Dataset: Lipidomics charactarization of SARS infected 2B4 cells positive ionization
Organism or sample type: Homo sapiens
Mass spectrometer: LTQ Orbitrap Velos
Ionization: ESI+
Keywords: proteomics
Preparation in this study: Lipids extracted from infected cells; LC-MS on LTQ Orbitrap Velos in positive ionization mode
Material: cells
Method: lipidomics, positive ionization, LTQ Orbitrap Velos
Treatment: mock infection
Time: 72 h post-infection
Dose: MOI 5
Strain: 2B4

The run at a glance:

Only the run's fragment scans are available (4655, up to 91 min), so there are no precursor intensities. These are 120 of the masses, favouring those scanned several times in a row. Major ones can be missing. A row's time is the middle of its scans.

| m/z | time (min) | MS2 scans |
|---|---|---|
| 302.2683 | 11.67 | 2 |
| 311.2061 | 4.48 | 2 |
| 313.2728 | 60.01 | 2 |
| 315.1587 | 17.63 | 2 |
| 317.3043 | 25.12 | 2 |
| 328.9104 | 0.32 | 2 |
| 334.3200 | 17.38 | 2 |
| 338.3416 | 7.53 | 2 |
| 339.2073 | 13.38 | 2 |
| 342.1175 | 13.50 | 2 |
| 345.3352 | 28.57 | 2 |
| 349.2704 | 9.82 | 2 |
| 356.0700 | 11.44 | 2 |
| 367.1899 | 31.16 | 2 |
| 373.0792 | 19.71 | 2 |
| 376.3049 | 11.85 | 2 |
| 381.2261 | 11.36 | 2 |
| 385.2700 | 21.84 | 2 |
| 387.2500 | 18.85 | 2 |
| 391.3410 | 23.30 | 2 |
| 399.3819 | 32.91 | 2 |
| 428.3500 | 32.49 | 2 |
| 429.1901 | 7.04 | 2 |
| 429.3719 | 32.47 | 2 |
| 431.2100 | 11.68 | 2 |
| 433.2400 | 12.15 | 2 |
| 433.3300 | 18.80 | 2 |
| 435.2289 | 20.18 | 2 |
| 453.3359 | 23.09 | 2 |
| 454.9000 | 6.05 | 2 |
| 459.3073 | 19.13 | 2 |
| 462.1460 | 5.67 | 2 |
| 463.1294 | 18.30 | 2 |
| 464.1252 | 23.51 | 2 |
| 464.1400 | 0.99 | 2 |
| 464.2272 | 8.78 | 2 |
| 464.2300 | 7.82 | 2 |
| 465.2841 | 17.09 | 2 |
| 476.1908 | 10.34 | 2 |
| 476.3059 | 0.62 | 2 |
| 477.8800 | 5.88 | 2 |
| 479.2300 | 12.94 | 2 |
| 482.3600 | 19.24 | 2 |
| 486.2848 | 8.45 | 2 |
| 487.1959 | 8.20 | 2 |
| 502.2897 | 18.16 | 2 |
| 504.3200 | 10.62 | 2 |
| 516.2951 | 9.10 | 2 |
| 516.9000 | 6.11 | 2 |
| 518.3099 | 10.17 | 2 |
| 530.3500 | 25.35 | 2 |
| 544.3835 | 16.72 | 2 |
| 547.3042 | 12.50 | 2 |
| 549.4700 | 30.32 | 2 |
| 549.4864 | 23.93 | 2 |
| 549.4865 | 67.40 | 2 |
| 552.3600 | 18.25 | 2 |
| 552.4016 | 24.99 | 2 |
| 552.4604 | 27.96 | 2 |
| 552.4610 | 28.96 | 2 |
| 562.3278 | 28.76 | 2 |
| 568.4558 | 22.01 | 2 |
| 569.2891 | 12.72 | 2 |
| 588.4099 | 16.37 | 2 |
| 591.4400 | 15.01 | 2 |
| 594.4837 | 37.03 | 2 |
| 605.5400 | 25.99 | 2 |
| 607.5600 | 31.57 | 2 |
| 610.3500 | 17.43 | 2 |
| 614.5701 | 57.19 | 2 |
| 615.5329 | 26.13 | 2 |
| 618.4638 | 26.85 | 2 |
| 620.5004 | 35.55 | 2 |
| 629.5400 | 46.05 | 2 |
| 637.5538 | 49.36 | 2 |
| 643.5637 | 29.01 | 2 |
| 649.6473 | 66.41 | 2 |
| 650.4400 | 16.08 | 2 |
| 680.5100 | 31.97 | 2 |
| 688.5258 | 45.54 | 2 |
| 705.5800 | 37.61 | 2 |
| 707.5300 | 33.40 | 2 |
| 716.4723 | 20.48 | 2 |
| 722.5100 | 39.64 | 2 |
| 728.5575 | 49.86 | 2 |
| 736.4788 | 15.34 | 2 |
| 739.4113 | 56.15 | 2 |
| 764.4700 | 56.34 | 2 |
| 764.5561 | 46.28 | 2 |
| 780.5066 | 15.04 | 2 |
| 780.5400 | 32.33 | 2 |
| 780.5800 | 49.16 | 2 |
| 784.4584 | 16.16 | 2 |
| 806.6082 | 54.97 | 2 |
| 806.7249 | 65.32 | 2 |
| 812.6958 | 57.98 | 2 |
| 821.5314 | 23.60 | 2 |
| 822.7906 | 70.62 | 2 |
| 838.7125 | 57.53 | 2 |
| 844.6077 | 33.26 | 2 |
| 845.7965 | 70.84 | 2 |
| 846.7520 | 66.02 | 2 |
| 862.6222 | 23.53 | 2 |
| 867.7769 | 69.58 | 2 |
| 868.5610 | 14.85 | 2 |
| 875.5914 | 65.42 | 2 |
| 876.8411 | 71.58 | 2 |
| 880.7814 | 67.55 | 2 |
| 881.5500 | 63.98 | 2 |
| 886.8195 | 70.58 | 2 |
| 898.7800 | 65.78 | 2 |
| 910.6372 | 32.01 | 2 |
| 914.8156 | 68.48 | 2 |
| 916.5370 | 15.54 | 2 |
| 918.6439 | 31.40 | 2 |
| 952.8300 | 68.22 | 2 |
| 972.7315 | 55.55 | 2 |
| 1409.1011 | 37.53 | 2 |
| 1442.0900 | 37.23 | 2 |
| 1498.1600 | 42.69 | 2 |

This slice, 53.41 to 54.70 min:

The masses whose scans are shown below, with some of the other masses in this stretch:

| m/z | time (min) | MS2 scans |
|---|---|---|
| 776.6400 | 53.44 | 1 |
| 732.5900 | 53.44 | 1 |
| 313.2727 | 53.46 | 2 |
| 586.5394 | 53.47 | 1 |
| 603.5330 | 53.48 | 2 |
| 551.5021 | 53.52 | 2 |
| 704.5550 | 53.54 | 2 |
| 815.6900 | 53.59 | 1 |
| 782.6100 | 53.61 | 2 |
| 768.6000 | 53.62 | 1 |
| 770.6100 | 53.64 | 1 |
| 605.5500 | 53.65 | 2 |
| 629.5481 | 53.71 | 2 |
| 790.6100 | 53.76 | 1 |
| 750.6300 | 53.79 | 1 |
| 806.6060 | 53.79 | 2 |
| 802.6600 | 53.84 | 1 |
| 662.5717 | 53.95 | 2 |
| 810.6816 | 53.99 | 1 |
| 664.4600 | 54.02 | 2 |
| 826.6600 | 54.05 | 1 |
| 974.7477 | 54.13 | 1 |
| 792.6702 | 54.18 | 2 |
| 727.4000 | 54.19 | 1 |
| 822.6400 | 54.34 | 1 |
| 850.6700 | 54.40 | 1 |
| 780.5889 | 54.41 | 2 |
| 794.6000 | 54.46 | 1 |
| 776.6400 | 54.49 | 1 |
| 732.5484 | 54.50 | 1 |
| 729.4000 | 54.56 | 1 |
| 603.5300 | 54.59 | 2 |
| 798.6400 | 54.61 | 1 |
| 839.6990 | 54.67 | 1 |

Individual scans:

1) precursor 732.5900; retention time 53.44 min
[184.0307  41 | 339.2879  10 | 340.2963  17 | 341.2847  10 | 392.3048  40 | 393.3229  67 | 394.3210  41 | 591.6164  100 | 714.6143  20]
Best ion formula, uncertain: C41H83NO7P+. This scan alone may not settle the call.
Annotated peaks:
  339.2879: C21H39O3+
  341.2847: C24H37O+

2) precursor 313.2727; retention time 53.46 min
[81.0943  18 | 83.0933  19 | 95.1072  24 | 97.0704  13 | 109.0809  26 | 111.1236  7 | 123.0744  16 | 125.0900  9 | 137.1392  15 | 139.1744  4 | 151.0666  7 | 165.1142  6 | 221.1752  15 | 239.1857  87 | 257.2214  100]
Ion formula C19H37O3+; adduct and structure open. This scan alone may not settle the call. Much of the strong signal is not assigned to this ion.

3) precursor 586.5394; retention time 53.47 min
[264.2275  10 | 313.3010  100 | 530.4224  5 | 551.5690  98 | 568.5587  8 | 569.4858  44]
Ion formula C35H72NO5+; adduct and structure open. This scan alone may not settle the call. Much of the strong signal is not assigned to this ion.

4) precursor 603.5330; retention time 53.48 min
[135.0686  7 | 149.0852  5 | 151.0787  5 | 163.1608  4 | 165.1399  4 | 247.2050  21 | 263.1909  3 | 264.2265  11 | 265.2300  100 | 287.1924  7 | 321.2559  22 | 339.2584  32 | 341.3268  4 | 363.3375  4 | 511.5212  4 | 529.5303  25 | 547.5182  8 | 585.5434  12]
Best ion formula, uncertain: C39H71O4+. Much of the strong signal is not assigned to this ion.

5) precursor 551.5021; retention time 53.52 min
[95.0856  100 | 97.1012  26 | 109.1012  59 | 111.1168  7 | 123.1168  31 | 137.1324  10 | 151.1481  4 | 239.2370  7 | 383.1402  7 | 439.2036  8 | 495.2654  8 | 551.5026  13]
Ion formula C35H67O4+; adduct and structure open. Likely class: Glycerolipids.
Annotated peaks:
  95.0856: C7H11+
  97.1012: C7H13+
  109.1012: C8H13+
  111.1168: C8H15+
  123.1168: C9H15+
  137.1324: C10H17+
  239.2370: C16H31O+
  551.5026: precursor

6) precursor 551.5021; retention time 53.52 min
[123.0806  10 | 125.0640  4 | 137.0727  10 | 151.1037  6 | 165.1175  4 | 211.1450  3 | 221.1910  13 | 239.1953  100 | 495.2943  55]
Ion formula C35H67O4+; adduct and structure open. This scan alone may not settle the call.

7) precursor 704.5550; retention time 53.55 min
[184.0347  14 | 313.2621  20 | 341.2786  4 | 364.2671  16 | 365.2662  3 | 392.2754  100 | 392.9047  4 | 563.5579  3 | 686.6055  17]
Best ion formula, uncertain: C39H79NO7P+. This scan alone may not settle the call.

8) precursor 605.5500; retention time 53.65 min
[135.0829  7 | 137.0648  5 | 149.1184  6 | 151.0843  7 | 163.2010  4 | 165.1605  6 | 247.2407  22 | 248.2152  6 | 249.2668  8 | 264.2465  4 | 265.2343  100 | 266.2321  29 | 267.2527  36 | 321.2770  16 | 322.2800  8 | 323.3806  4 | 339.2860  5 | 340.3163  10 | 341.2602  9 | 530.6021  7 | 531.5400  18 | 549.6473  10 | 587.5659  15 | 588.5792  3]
Best ion formula, uncertain: C39H73O4+.

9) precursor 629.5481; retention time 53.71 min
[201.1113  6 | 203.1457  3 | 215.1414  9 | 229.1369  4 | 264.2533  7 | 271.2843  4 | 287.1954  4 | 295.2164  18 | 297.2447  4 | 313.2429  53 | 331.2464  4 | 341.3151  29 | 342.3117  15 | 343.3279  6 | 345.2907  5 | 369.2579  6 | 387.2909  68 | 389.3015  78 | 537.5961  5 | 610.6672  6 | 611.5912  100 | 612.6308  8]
Ion formula C41H73O4+; adduct and structure open. This scan alone may not settle the call. Much of the strong signal is not assigned to this ion.

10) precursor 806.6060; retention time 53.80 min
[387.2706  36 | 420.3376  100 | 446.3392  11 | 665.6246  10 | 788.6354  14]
Ion formula C47H85NO7P+; adduct and structure open. Likely class: Glycerophospholipids. This scan alone may not settle the call.
Annotated peaks:
  446.3392: C24H49NO4P+
  665.6246: C46H81O2+

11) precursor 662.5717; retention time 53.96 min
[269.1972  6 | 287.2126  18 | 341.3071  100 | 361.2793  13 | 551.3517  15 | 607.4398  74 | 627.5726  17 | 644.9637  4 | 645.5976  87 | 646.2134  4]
Best ion formula, uncertain: C41H76NO5+. Much of the strong signal is not assigned to this ion.

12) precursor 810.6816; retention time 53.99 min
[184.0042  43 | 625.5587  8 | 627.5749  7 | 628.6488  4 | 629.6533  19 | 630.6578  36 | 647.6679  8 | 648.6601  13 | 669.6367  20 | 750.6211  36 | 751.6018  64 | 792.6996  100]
Best ion formula, uncertain: C48H92NO8+. This scan alone may not settle the call.

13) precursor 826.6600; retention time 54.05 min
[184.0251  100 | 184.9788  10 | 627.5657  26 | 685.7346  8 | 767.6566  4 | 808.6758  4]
Best ion formula, uncertain: C48H91NO7P+. The selected precursor is its M+2 isotope peak.

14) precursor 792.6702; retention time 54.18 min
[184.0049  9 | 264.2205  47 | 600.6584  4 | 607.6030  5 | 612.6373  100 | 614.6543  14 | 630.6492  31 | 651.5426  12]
Best ion formula, uncertain: C48H90NO7+. This scan alone may not settle the call.

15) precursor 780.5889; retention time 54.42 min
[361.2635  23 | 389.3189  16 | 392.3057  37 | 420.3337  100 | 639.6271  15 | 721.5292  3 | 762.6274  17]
Best ion formula, uncertain: C45H83NO7P+. This scan alone may not settle the call.

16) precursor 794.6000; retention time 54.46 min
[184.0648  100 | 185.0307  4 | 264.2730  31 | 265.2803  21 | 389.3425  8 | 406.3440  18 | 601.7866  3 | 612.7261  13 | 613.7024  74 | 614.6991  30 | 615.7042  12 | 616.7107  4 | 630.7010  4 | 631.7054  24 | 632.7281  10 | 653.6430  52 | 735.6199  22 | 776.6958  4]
Best ion formula, uncertain: C46H85NO7P+. This scan alone may not settle the call. Much of the strong signal is not assigned to this ion.

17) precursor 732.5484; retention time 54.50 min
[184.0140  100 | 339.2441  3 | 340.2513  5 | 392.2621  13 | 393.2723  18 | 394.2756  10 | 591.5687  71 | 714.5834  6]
Formula candidates: C40H79NO8P+, score 0.17.

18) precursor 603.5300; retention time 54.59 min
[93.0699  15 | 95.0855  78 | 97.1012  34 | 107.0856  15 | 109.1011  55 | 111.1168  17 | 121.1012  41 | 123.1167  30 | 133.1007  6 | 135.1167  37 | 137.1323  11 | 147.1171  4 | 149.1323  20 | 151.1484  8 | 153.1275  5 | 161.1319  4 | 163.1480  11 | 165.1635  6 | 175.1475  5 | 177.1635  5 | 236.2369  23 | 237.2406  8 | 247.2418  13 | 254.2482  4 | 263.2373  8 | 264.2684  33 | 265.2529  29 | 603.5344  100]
C39H71O4+; most likely C39H72O5 as [M+H-H2O]+. No structure assigned.
Annotated peaks:
  93.0699: C7H9+
  95.0855: C7H11+
  97.1012: C7H13+
  107.0856: C8H11+
  109.1011: C8H13+
  111.1168: C8H15+
  121.1012: C9H13+
  123.1167: C9H15+
  133.1007: C10H13+
  135.1167: C10H15+
  137.1323: C10H17+
  147.1171: C11H15+
  149.1323: C11H17+
  151.1484: C11H19+
  153.1275: C10H17O+
  161.1319: C12H17+
  163.1480: C12H19+
  165.1635: C12H21+
  175.1475: C13H19+
  177.1635: C13H21+
  247.2418: C18H31+
  263.2373: C18H31O+
  265.2529: C18H33O+
  603.5344: precursor

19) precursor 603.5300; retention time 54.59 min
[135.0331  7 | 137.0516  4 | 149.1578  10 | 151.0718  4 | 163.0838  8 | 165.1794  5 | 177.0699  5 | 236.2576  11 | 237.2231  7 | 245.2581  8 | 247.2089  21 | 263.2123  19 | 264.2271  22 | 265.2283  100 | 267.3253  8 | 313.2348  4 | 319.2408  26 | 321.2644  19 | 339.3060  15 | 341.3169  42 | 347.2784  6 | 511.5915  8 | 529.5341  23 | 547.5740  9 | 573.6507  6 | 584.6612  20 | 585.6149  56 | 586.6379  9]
Ion formula C39H71O4+; adduct and structure open. This scan alone may not settle the call. Much of the strong signal is not assigned to this ion.

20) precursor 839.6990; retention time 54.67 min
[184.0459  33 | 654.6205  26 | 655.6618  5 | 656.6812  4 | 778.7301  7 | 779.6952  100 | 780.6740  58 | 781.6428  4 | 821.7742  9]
Best ion formula, uncertain: C49H96N2O6P+. This scan alone may not settle the call.

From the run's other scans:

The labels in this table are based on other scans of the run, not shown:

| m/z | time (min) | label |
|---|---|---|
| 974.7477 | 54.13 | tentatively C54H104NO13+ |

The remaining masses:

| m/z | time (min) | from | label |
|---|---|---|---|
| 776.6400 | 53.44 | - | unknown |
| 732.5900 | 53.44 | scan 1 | tentatively C41H83NO7P+ |
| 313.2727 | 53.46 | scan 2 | probably C19H37O3+ (the spectrum may be mixed) |
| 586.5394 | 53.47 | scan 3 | probably C35H72NO5+ (the spectrum may be mixed) |
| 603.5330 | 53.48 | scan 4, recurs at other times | tentatively C39H71O4+ (the spectrum may be mixed) (perhaps background, or a peak's tail) |
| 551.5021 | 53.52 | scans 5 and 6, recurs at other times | C35H67O4+ (perhaps background, or a peak's tail) |
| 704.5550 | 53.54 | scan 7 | tentatively C39H79NO7P+ |
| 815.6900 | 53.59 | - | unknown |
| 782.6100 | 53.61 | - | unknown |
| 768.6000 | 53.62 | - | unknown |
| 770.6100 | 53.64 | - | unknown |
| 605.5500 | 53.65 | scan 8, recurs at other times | tentatively C39H73O4+ (perhaps background, or a peak's tail) |
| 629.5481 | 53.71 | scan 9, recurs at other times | probably C41H73O4+ (the spectrum may be mixed) (perhaps background, or a peak's tail) |
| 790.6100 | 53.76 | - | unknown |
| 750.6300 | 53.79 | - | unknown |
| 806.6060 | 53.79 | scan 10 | probably C47H85NO7P+ |
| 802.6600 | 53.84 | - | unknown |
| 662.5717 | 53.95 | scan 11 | tentatively C41H76NO5+ (the spectrum may be mixed) |
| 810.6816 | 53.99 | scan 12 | tentatively C48H92NO8+ |
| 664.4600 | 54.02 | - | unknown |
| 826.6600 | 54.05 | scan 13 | perhaps an isotope peak of C48H91NO7P+ |
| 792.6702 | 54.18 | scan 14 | tentatively C48H90NO7+ |
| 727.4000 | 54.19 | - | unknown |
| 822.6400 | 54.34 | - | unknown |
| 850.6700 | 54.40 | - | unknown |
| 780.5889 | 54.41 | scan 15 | tentatively C45H83NO7P+ |
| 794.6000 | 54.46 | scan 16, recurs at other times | tentatively C46H85NO7P+ (the spectrum may be mixed) (perhaps background, or a peak's tail) |
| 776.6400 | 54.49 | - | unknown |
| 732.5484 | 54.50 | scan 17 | unknown |
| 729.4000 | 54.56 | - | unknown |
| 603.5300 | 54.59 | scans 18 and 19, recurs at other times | probably C39H72O5 [M+H-H2O]+ (perhaps background, or a peak's tail) |
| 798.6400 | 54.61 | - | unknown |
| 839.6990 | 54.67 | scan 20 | tentatively C49H96N2O6P+ |